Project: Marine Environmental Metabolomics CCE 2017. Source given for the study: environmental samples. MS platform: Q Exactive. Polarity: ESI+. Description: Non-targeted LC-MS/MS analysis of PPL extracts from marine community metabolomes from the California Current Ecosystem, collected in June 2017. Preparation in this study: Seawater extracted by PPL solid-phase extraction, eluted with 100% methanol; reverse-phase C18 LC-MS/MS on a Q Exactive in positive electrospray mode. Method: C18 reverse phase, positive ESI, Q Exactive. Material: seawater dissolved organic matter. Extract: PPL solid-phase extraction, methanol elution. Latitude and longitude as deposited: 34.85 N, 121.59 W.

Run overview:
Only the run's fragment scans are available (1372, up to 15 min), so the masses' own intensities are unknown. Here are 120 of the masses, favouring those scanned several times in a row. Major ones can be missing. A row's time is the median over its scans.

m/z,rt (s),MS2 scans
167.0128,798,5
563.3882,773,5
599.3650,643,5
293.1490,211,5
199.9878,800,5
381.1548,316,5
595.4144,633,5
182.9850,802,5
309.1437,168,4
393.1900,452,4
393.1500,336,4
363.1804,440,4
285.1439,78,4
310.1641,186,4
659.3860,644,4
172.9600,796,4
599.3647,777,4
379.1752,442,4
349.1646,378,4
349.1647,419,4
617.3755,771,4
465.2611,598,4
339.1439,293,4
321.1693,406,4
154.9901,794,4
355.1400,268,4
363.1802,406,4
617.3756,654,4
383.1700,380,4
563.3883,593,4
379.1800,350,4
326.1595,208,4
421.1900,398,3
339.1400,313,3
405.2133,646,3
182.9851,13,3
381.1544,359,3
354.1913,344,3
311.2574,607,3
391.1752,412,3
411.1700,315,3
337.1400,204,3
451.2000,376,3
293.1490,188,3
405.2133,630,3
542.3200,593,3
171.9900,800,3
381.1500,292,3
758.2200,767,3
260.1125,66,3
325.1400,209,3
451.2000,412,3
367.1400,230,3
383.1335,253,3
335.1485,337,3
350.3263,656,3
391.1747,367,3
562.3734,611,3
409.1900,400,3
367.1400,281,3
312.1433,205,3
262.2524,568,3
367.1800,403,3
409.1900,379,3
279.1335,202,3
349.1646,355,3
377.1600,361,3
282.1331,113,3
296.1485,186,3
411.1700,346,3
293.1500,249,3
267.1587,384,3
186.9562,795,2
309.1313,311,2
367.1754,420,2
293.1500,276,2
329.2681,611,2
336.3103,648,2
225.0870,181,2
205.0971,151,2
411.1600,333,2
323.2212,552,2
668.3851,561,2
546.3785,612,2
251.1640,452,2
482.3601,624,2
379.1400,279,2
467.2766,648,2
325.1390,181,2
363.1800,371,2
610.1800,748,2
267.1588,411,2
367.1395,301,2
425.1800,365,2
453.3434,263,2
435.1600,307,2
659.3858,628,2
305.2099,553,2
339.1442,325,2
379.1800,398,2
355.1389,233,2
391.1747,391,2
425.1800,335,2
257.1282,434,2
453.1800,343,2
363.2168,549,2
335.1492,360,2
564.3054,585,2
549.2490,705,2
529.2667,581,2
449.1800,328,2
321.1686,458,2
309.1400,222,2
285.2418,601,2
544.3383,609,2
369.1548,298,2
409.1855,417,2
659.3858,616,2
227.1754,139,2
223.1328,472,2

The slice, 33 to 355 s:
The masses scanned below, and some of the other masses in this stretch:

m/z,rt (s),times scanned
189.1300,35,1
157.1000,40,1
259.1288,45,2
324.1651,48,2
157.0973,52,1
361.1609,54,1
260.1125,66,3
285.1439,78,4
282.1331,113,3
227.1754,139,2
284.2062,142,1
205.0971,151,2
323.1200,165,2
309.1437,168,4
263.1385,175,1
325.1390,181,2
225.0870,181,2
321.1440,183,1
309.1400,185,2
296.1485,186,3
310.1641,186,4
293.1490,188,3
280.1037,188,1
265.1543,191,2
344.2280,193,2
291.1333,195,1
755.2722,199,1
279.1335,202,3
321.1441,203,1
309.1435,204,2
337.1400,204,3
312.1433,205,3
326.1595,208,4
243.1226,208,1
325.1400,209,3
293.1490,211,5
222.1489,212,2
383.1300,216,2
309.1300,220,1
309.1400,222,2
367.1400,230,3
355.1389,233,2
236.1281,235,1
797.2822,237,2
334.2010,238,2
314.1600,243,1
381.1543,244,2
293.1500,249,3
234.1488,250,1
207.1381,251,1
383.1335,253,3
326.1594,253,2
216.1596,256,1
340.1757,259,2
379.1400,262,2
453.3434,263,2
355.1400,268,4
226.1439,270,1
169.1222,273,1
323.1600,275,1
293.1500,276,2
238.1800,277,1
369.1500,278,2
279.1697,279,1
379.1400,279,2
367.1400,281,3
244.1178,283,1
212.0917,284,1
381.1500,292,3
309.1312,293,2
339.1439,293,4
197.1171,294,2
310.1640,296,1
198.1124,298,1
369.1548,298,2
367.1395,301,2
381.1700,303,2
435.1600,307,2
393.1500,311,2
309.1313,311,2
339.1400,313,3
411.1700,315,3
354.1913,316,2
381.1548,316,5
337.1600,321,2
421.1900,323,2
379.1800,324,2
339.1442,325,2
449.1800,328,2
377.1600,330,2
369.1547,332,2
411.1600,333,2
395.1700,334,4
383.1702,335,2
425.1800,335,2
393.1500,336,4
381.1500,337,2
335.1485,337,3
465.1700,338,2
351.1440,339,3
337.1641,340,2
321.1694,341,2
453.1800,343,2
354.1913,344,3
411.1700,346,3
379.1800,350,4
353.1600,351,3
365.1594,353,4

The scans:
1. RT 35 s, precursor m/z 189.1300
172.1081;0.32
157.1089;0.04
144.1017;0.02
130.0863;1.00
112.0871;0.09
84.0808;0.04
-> Formula: undetermined. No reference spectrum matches.

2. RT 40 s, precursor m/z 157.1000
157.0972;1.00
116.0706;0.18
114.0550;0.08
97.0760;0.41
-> Ion formula C7H13N2O2+; adduct and structure open.
Assigned peaks:
97.0760 C5H9N2+ loss of C2H4O2
114.0550 C5H8NO2+ loss of C2H5N
116.0706 C5H10NO2+ loss of C2H3N

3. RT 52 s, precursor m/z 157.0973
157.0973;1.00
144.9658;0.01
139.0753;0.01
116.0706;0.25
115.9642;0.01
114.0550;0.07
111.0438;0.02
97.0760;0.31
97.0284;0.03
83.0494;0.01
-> Ion formula C7H13N2O2+; adduct and structure open.
Assigned peaks:
83.0494 C5H7O+ loss of C2H6N2O
97.0284 C5H5O2+ loss of C2H8N2
97.0760 C5H9N2+ loss of C2H4O2
111.0438 C6H7O2+ loss of CH6N2
114.0550 C5H8NO2+ loss of C2H5N
116.0706 C5H10NO2+ loss of C2H3N

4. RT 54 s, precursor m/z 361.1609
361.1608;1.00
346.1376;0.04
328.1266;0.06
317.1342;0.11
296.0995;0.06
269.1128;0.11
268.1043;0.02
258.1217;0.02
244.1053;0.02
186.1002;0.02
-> Likely formula C15H24N2O8 ([M+H]+, ion C15H25N2O8+). Class: Carboxylic acids and derivatives.
Structure candidates for C15H24N2O8 [M+H]+, most likely first:
COC1=C(NC(C(=O)O)C(C)O)CC(O)(CO)CC1=NC=C(O)CO (in silico): 6%
COC1=C(NCC(C)=O)CC(O)(CO)C(O)C1=NC(C(=O)O)C(C)O: 4%
other: 90%
Assigned peaks:
244.1053 C10H16N2O5+•
258.1217 C11H18N2O5+•
269.1128 C12H17N2O5+ loss of C3H8O3
296.0995 C13H16N2O6+•
317.1342 C13H21N2O7+ loss of C2H4O
328.1266 C14H20N2O7+•
346.1376 C14H22N2O8+•
361.1608 C15H25N2O8+ (precursor)

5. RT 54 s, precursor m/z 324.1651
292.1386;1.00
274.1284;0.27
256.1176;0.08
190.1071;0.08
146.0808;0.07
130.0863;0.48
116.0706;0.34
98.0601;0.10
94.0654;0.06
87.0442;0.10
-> Ion formula C13H26NO8+; adduct and structure open. Class: Organooxygen compounds.
Assigned peaks:
87.0442 C4H7O2+
94.0654 C6H8N+
98.0601 C5H8NO+
116.0706 C5H10NO2+
130.0863 C6H12NO2+
146.0808 C6H12NO3+
190.1071 C8H16NO4+
256.1176 C12H18NO5+
274.1284 C12H20NO6+
292.1386 C12H22NO7+ loss of CH4O

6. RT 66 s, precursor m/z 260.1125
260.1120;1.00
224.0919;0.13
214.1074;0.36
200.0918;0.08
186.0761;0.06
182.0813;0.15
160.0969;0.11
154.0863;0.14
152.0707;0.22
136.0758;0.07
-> Likely formula C11H17NO6 ([M+H]+, ion C11H18NO6+). Class: Carboxylic acids and derivatives.
Assigned peaks:
136.0758 C8H10NO+
152.0707 C8H10NO2+
154.0863 C8H12NO2+
160.0969 C7H14NO3+
182.0813 C9H12NO3+ loss of C2H6O3
186.0761 C8H12NO4+ loss of C3H6O2
200.0918 C9H14NO4+ loss of C2H4O2
214.1074 C10H16NO4+ loss of CH2O2
224.0919 C11H14NO4+ loss of 2 H2O
260.1120 C11H18NO6+ (precursor)

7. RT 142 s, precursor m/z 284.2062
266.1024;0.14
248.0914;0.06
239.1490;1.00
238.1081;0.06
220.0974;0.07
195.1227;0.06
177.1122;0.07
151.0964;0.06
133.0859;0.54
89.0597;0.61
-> Likely formula C12H26O6 ([M+NH4]+, ion C12H30NO6+). Class: Organooxygen compounds.
Structure candidates for C12H26O6 [M+NH4]+, most likely first:
3,6,9,12,15-Pentaoxaheptadecan-1-ol, CCOCCOCCOCCOCCOCCO: 41%
other: 59%
Assigned peaks:
89.0597 C4H9O2+
133.0859 C6H13O3+
151.0964 C6H15O4+
195.1227 C8H19O5+ loss of C4H11NO
239.1490 C10H23O6+ loss of C2H7N

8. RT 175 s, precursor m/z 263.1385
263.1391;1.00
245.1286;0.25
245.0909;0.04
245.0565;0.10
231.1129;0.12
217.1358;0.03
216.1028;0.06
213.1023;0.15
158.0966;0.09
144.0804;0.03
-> Ion formula C14H19N2O3+; adduct and structure open.
Assigned peaks:
144.0804 C10H10N+
158.0966 C11H12N+
213.1023 C13H13N2O+
216.1028 C13H14NO2+ loss of CH5NO
231.1129 C13H15N2O2+ loss of CH4O
245.1286 C14H17N2O2+ loss of H2O
263.1391 C14H19N2O3+ (precursor)

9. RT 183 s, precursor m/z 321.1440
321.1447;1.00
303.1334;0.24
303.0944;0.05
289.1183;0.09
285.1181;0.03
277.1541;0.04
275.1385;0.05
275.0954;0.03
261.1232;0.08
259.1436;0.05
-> Ion formula C16H21N2O5+; adduct and structure open.
Assigned peaks:
259.1436 C15H19N2O2+ loss of CH2O3
261.1232 C14H17N2O3+ loss of C2H4O2
275.1385 C15H19N2O3+ loss of CH2O2
277.1541 C15H21N2O3+ loss of CO2
289.1183 C15H17N2O4+ loss of CH4O
303.1334 C16H19N2O4+ loss of H2O
321.1447 C16H21N2O5+ (precursor)

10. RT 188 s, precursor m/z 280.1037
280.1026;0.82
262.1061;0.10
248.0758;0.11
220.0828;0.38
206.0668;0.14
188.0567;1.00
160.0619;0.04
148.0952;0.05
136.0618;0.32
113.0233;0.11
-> Likely formula C11H13N5O4 ([M+H]+, ion C11H14N5O4+). Class: Carboxylic acids and derivatives.
Structure candidates for C11H13N5O4 [M+H]+, most likely first:
COC(=O)CC(Nc1ncnc2nc[nH]c12)C(=O)OC (in silico): 17%
other: 83%
Assigned peaks:
113.0233 C5H5O3+
136.0618 C5H6N5+
160.0619 C7H6N5+
188.0567 C8H6N5O+ loss of C3H8O3
206.0668 C8H8N5O2+ loss of C3H6O2
220.0828 C9H10N5O2+ loss of C2H4O2
280.1026 C11H14N5O4+ (precursor)

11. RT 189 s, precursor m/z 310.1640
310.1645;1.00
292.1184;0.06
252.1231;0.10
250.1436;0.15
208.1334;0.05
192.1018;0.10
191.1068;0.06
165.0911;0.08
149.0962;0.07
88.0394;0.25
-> Ion formula C16H24NO5+; adduct and structure open.
Assigned peaks:
88.0394 C3H6NO2+
149.0962 C10H13O+
165.0911 C10H13O2+
191.1068 C12H15O2+
192.1018 C11H14NO2+
208.1334 C12H18NO2+
250.1436 C14H20NO3+ loss of C2H4O2
252.1231 C13H18NO4+ loss of C3H6O
310.1645 C16H24NO5+ (precursor)

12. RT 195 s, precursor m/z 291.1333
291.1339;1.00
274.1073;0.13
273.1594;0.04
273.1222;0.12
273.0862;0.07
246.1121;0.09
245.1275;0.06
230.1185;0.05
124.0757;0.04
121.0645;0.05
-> Ion formula C15H19N2O4+; adduct and structure open.
Assigned peaks:
121.0645 C8H9O+
124.0757 C7H10NO+
230.1185 C14H16NO2+ loss of CH3NO2
245.1275 C14H17N2O2+ loss of CH2O2
246.1121 C14H16NO3+ loss of CH3NO
274.1073 C15H16NO4+ loss of NH3
291.1339 C15H19N2O4+ (precursor)

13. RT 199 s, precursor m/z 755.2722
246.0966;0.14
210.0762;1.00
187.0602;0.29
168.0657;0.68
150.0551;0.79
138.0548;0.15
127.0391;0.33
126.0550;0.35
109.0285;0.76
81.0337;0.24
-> Ion formula probably C30H47N2O20+.
Assigned peaks:
81.0337 C5H5O+
109.0285 C6H5O2+
126.0550 C6H8NO2+
127.0391 C6H7O3+
138.0548 C7H8NO2+
150.0551 C8H8NO2+
168.0657 C8H10NO3+
187.0602 C8H11O5+
210.0762 C10H12NO4+
246.0966 C10H16NO6+

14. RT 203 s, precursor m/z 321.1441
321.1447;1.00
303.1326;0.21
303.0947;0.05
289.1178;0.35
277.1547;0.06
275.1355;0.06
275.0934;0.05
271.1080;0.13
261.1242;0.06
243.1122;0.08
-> Ion formula C16H21N2O5+; adduct and structure open.
Assigned peaks:
243.1122 C14H15N2O2+ loss of C2H6O3
261.1242 C14H17N2O3+ loss of C2H4O2
271.1080 C15H15N2O3+
277.1547 C15H21N2O3+ loss of CO2
289.1178 C15H17N2O4+ loss of CH4O
321.1447 C16H21N2O5+ (precursor)

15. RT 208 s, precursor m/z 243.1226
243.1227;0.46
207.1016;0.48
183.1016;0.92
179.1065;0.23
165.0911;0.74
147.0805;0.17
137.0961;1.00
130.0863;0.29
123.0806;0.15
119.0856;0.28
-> Formula C12H18O5 ([M+H]+), rings plus double bonds: 4. No structure assigned.
Assigned peaks:
119.0856 C9H11+
123.0806 C8H11O+
137.0961 C9H13O+
147.0805 C10H11O+
165.0911 C10H13O2+ loss of C2H6O3
179.1065 C11H15O2+ loss of CH2O2 + H2O
183.1016 C10H15O3+ loss of C2H4O2
207.1016 C12H15O3+ loss of 2 H2O
243.1227 C12H19O5+ (precursor)

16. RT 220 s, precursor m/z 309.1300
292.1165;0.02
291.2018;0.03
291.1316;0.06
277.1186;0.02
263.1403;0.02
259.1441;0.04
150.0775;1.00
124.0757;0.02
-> Likely formula C12H16N6O4 ([M+H]+, ion C12H17N6O4+).
Structure candidates for C12H16N6O4 [M+H]+, most likely first:
CNC(=O)C1OC(n2cnc3c(NC)ncnc32)C(O)C1O: 27%
other: 73%
Assigned peaks:
150.0775 C6H8N5+

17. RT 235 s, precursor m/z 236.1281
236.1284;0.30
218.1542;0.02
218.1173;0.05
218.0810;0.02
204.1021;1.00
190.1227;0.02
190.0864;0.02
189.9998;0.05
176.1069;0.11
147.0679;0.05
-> Likely formula C13H17NO3 ([M+H]+, ion C13H18NO3+).
Assigned peaks:
176.1069 C11H14NO+ loss of C2H4O2
204.1021 C12H14NO2+ loss of CH4O
218.1173 C13H16NO2+ loss of H2O
236.1284 C13H18NO3+ (precursor)

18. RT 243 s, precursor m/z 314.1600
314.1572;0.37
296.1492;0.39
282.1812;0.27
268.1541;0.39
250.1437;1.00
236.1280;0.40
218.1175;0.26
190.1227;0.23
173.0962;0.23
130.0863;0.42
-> Ion formula C15H24NO6+; adduct and structure open.
Assigned peaks:
130.0863 C6H12NO2+
173.0962 C12H13O+
190.1227 C12H16NO+
218.1175 C13H16NO2+
236.1280 C13H18NO3+ loss of C2H6O3
250.1437 C14H20NO3+ loss of CH2O2 + H2O
268.1541 C14H22NO4+ loss of CH2O2
296.1492 C15H22NO5+ loss of H2O
314.1572 C15H24NO6+ (precursor)

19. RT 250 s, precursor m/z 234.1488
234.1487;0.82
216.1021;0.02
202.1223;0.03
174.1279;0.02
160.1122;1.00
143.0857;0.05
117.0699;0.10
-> Ion formula C14H20NO2+; adduct and structure open.
Assigned peaks:
117.0699 C9H9+
143.0857 C11H11+ loss of C3H9NO2
160.1122 C11H14N+ loss of C3H6O2
234.1487 C14H20NO2+ (precursor)

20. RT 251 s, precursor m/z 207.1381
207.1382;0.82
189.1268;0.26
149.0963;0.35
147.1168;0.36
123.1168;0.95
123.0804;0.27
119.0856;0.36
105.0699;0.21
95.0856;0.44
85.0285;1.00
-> Ion formula C13H19O2+; adduct and structure open. This scan alone may not settle the call.
Assigned peaks:
85.0285 C4H5O2+
95.0856 C7H11+
105.0699 C8H9+
119.0856 C9H11+ loss of C4H8O2
123.0804 C8H11O+ loss of C5H8O
123.1168 C9H15+ loss of C4H4O2
147.1168 C11H15+ loss of C2H4O2
149.0963 C10H13O+ loss of C3H6O
189.1268 C13H17O+ loss of H2O
207.1382 C13H19O2+ (precursor)

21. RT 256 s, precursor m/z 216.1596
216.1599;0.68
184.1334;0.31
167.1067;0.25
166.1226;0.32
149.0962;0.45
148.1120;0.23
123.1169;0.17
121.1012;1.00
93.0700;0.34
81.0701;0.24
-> Likely formula C11H21NO3 ([M+H]+, ion C11H22NO3+).
Assigned peaks:
81.0701 C6H9+
93.0700 C7H9+
121.1012 C9H13+
123.1169 C9H15+ loss of C2H7NO3
148.1120 C10H14N+
149.0962 C10H13O+
166.1226 C10H16NO+
167.1067 C10H15O2+
184.1334 C10H18NO2+ loss of CH4O
216.1599 C11H22NO3+ (precursor)

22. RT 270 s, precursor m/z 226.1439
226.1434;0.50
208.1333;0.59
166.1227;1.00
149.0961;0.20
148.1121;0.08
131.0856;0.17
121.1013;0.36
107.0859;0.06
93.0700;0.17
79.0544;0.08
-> Ion formula C12H20NO3+; adduct and structure open.
Assigned peaks:
79.0544 C6H7+
93.0700 C7H9+
107.0859 C8H11+
121.1013 C9H13+
131.0856 C10H11+
148.1121 C10H14N+ loss of C2H6O3
149.0961 C10H13O+ loss of C2H7NO2
166.1227 C10H16NO+ loss of C2H4O2
208.1333 C12H18NO2+ loss of H2O
226.1434 C12H20NO3+ (precursor)

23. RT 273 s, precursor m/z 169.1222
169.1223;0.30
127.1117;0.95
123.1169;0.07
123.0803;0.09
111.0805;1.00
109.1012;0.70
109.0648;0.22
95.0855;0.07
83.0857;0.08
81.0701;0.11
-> Ion formula C10H17O2+; adduct and structure open.
Assigned peaks:
81.0701 C6H9+ loss of C4H8O2
83.0857 C6H11+ loss of C4H6O2
95.0855 C7H11+ loss of C3H6O2
109.0648 C7H9O+ loss of C3H8O
109.1012 C8H13+ loss of C2H4O2
111.0805 C7H11O+ loss of C3H6O
123.0803 C8H11O+ loss of C2H6O
123.1169 C9H15+ loss of CH2O2
127.1117 C8H15O+ loss of C2H2O
169.1223 C10H17O2+ (precursor)

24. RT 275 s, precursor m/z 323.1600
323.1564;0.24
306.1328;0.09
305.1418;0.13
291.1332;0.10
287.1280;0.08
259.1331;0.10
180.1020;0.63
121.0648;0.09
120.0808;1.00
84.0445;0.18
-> Likely formula C16H22N2O5 ([M+H]+, ion C16H23N2O5+).
Structure candidates for C16H22N2O5 [M+H]+, most likely first:
COC(=O)C(N)CCC(=O)NC(Cc1ccccc1)C(=O)OC (in silico): 19%
other: 81%
Assigned peaks:
84.0445 C4H6NO+
120.0808 C8H10N+
121.0648 C8H9O+
180.1020 C10H14NO2+
291.1332 C15H19N2O4+ loss of CH4O
306.1328 C16H20NO5+ loss of NH3
323.1564 C16H23N2O5+ (precursor)

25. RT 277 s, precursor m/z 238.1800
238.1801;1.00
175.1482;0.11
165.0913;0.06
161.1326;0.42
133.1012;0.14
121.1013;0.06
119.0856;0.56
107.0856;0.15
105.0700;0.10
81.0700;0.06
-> Ion formula C14H24NO2+; adduct and structure open.
Assigned peaks:
81.0700 C6H9+
105.0700 C8H9+
107.0856 C8H11+
119.0856 C9H11+
121.1013 C9H13+
133.1012 C10H13+
161.1326 C12H17+ loss of C2H7NO2
165.0913 C10H13O2+ loss of C4H11N
175.1482 C13H19+ loss of CH5NO2
238.1801 C14H24NO2+ (precursor)

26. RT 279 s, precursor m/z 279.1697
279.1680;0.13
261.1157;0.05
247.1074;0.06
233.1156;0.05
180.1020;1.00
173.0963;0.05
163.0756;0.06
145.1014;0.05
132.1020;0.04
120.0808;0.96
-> Likely formula C15H22N2O3 ([M+H]+, ion C15H23N2O3+).
Structure candidates for C15H22N2O3 [M+H]+, most likely first:
COC(=O)C(Cc1ccccc1)NC(=O)C(N)C(C)C: 18%
other: 82%
Assigned peaks:
120.0808 C8H10N+
132.1020 C6H14NO2+
163.0756 C10H11O2+
173.0963 C12H13O+
180.1020 C10H14NO2+ loss of C5H9NO
279.1680 C15H23N2O3+ (precursor)

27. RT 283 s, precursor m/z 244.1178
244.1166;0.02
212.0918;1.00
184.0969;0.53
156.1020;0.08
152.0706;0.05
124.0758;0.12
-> Likely formula C11H17NO5 ([M+H]+, ion C11H18NO5+).
Assigned peaks:
124.0758 C7H10NO+
152.0706 C8H10NO2+ loss of C3H8O3
156.1020 C8H14NO2+ loss of C3H4O3
184.0969 C9H14NO3+ loss of C2H4O2
212.0918 C10H14NO4+ loss of CH4O
244.1166 C11H18NO5+ (precursor)

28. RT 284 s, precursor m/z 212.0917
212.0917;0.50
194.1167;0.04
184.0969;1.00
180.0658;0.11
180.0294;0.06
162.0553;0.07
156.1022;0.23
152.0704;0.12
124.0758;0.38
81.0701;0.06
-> Ion formula C10H14NO4+; adduct and structure open.
Assigned peaks:
81.0701 C6H9+
124.0758 C7H10NO+ loss of C3H4O3
152.0704 C8H10NO2+ loss of C2H4O2
156.1022 C8H14NO2+ loss of C2O2
162.0553 C9H8NO2+
180.0658 C9H10NO3+ loss of CH4O
184.0969 C9H14NO3+ loss of CO
212.0917 C10H14NO4+ (precursor)

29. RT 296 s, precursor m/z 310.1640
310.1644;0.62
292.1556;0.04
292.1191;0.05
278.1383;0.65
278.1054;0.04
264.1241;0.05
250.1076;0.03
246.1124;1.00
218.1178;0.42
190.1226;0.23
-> Ion formula C16H24NO5+; adduct and structure open.
Assigned peaks:
190.1226 C12H16NO+
218.1178 C13H16NO2+ loss of C3H8O3
246.1124 C14H16NO3+
264.1241 C14H18NO4+ loss of C2H6O
278.1383 C15H20NO4+ loss of CH4O
310.1644 C16H24NO5+ (precursor)

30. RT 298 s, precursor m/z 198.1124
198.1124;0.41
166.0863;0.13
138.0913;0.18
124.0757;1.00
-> Likely formula C10H15NO3 ([M+H]+, ion C10H16NO3+).
Assigned peaks:
124.0757 C7H10NO+ loss of C3H6O2
138.0913 C8H12NO+ loss of C2H4O2
166.0863 C9H12NO2+ loss of CH4O
198.1124 C10H16NO3+ (precursor)

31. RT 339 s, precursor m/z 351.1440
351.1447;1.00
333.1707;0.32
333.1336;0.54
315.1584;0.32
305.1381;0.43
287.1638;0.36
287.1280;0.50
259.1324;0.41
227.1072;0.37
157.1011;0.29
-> Ion formula C18H23O7+; adduct and structure open.
Assigned peaks:
227.1072 C15H15O2+
259.1324 C16H19O3+ loss of C2H4O4
287.1280 C17H19O4+ loss of CH2O2 + H2O
305.1381 C17H21O5+ loss of CH2O2
333.1336 C18H21O6+ loss of H2O
351.1447 C18H23O7+ (precursor)

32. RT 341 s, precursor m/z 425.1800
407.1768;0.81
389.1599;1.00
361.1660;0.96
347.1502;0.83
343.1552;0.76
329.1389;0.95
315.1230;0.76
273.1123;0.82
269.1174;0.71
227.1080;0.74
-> Ion formula C21H29O9+; adduct and structure open.
Assigned peaks:
273.1123 C16H17O4+
315.1230 C18H19O5+
329.1389 C19H21O5+
343.1552 C20H23O5+
347.1502 C19H23O6+ loss of C2H6O3
361.1660 C20H25O6+ loss of CH2O2 + H2O
389.1599 C21H25O7+ loss of 2 H2O

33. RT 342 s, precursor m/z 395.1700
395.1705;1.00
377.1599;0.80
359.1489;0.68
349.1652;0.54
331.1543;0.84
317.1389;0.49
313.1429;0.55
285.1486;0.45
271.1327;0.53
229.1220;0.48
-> Likely formula C20H26O8 ([M+H]+, ion C20H27O8+).
Assigned peaks:
229.1220 C15H17O2+
271.1327 C17H19O3+
285.1486 C18H21O3+
313.1429 C19H21O4+
317.1389 C18H21O5+ loss of C2H6O3
331.1543 C19H23O5+ loss of CH2O2 + H2O
349.1652 C19H25O6+ loss of CH2O2
359.1489 C20H23O6+ loss of 2 H2O
377.1599 C20H25O7+ loss of H2O
395.1705 C20H27O8+ (precursor)

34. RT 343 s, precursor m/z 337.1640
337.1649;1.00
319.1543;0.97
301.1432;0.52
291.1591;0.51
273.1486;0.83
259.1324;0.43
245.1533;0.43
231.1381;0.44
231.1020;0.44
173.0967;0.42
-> Ion formula C18H25O6+; adduct and structure open.
Assigned peaks:
173.0967 C12H13O+
231.1020 C14H15O3+
231.1381 C15H19O2+
245.1533 C16H21O2+ loss of C2H4O4
259.1324 C16H19O3+ loss of C2H6O3
273.1486 C17H21O3+ loss of CH2O2 + H2O
291.1591 C17H23O4+ loss of CH2O2
301.1432 C18H21O4+ loss of 2 H2O
319.1543 C18H23O5+ loss of H2O
337.1649 C18H25O6+ (precursor)

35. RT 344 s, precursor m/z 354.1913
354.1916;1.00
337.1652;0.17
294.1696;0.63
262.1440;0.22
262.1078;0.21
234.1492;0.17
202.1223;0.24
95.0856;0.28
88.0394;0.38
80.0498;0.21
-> Ion formula C18H28NO6+; adduct and structure open.
Assigned peaks:
80.0498 C5H6N+
88.0394 C3H6NO2+
95.0856 C7H11+
202.1223 C13H16NO+
234.1492 C14H20NO2+
262.1440 C15H20NO3+ loss of C3H8O3
294.1696 C16H24NO4+ loss of C2H4O2
337.1652 C18H25O6+ loss of NH3
354.1916 C18H28NO6+ (precursor)

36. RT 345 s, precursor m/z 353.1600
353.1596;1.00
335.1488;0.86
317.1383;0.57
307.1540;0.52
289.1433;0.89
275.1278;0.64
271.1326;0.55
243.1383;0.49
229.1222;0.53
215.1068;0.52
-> Likely formula C18H24O7 ([M+H]+, ion C18H25O7+).
Assigned peaks:
215.1068 C14H15O2+
229.1222 C15H17O2+
243.1383 C16H19O2+
271.1326 C17H19O3+
275.1278 C16H19O4+ loss of C2H6O3
289.1433 C17H21O4+ loss of CH2O2 + H2O
307.1540 C17H23O5+ loss of CH2O2
317.1383 C18H21O5+ loss of 2 H2O
335.1488 C18H23O6+ loss of H2O
353.1596 C18H25O7+ (precursor)

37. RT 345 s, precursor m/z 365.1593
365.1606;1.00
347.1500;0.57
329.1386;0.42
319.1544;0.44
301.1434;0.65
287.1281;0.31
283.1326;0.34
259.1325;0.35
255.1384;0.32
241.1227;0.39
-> Ion formula C19H25O7+; adduct and structure open.
Assigned peaks:
241.1227 C16H17O2+
255.1384 C17H19O2+
259.1325 C16H19O3+
283.1326 C18H19O3+
287.1281 C17H19O4+ loss of C2H6O3
301.1434 C18H21O4+ loss of CH2O2 + H2O
319.1544 C18H23O5+ loss of CH2O2
329.1386 C19H21O5+ loss of 2 H2O
347.1500 C19H23O6+ loss of H2O
365.1606 C19H25O7+ (precursor)

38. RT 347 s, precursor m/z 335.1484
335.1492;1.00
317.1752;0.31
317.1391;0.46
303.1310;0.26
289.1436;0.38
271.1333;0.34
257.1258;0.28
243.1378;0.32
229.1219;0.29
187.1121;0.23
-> Ion formula C18H23O6+; adduct and structure open.
Assigned peaks:
187.1121 C13H15O+
229.1219 C15H17O2+
243.1378 C16H19O2+ loss of C2H4O4
271.1333 C17H19O3+ loss of CH2O2 + H2O
289.1436 C17H21O4+ loss of CH2O2
317.1391 C18H21O5+ loss of H2O
335.1492 C18H23O6+ (precursor)

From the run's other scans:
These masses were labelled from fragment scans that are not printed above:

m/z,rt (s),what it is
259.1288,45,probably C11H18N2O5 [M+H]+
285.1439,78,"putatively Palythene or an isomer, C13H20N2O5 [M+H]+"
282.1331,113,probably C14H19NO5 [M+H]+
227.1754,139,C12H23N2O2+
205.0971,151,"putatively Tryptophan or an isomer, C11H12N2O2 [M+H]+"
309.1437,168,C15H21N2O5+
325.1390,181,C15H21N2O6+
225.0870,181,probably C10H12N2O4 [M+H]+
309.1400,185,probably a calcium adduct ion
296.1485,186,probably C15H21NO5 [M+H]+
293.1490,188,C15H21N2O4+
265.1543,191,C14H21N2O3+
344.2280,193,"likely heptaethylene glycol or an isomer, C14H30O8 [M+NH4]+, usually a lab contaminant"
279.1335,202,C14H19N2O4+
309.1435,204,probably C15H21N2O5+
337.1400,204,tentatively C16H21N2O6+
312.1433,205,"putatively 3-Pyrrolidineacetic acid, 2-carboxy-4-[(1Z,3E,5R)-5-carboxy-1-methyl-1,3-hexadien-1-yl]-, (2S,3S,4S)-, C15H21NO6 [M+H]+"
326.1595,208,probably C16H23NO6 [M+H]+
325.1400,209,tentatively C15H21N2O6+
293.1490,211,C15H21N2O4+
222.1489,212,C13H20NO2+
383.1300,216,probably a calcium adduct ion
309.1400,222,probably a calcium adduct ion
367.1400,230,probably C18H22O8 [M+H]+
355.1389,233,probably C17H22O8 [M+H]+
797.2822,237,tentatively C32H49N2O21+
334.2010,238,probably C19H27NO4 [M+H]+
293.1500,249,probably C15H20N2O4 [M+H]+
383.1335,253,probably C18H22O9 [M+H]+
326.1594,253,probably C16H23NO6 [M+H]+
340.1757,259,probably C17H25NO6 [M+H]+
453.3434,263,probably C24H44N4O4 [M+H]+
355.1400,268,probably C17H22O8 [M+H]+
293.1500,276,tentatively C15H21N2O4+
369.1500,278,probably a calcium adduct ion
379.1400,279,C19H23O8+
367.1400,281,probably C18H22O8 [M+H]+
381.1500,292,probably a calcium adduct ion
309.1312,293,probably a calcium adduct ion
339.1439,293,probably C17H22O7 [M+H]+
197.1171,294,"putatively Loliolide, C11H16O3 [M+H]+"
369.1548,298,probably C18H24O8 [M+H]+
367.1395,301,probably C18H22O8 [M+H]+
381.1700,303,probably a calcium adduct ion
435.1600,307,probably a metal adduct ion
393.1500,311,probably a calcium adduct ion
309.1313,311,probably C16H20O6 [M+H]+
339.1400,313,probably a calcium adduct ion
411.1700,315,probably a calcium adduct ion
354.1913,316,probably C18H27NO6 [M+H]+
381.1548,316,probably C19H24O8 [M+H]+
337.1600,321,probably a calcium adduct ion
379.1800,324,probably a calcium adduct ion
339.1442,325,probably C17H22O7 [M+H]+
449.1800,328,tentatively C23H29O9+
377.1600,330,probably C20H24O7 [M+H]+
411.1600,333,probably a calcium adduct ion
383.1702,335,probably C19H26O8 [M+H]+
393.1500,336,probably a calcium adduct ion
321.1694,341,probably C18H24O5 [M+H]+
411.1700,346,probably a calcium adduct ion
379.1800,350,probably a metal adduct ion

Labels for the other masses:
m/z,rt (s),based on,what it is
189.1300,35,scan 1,unlabelled
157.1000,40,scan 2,C7H13N2O2+
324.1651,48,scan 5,C13H26NO8+
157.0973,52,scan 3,C7H13N2O2+
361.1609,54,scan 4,probably C15H24N2O8 [M+H]+
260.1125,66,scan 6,probably C11H17NO6 [M+H]+
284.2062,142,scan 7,probably C12H26O6 [M+NH4]+
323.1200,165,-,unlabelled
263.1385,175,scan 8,C14H19N2O3+
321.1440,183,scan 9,C16H21N2O5+
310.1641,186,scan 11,C16H24NO5+
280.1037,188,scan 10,probably C11H13N5O4 [M+H]+
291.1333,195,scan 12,C15H19N2O4+
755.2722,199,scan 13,tentatively C30H47N2O20+
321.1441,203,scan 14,C16H21N2O5+
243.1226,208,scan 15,probably C12H18O5 [M+H]+
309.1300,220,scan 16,probably C12H16N6O4 [M+H]+
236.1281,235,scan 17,probably C13H17NO3 [M+H]+
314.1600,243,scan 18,C15H24NO6+
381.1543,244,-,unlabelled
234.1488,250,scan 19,C14H20NO2+
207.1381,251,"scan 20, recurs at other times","probably C13H19O2+ (perhaps background, or a peak's tail)"
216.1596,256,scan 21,probably C11H21NO3 [M+H]+
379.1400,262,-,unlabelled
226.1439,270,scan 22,C12H20NO3+
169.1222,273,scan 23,C10H17O2+
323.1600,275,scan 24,probably C16H22N2O5 [M+H]+
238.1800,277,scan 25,C14H24NO2+
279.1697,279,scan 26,probably C15H22N2O3 [M+H]+
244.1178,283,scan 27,probably C11H17NO5 [M+H]+
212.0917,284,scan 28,C10H14NO4+
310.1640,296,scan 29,C16H24NO5+
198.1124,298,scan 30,probably C10H15NO3 [M+H]+
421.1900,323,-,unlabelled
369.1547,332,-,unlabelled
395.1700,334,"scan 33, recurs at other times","probably C20H26O8 [M+H]+ (perhaps background, or a peak's tail)"
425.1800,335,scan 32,C21H29O9+
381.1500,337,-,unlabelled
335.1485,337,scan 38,C18H23O6+
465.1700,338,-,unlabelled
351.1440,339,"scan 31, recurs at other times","C18H23O7+ (perhaps background, or a peak's tail)"
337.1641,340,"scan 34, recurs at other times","C18H25O6+ (perhaps background, or a peak's tail)"
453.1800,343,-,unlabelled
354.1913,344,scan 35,C18H28NO6+
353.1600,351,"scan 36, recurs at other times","probably C18H24O7 [M+H]+ (perhaps background, or a peak's tail)"
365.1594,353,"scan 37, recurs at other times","C19H25O7+ (perhaps background, or a peak's tail)"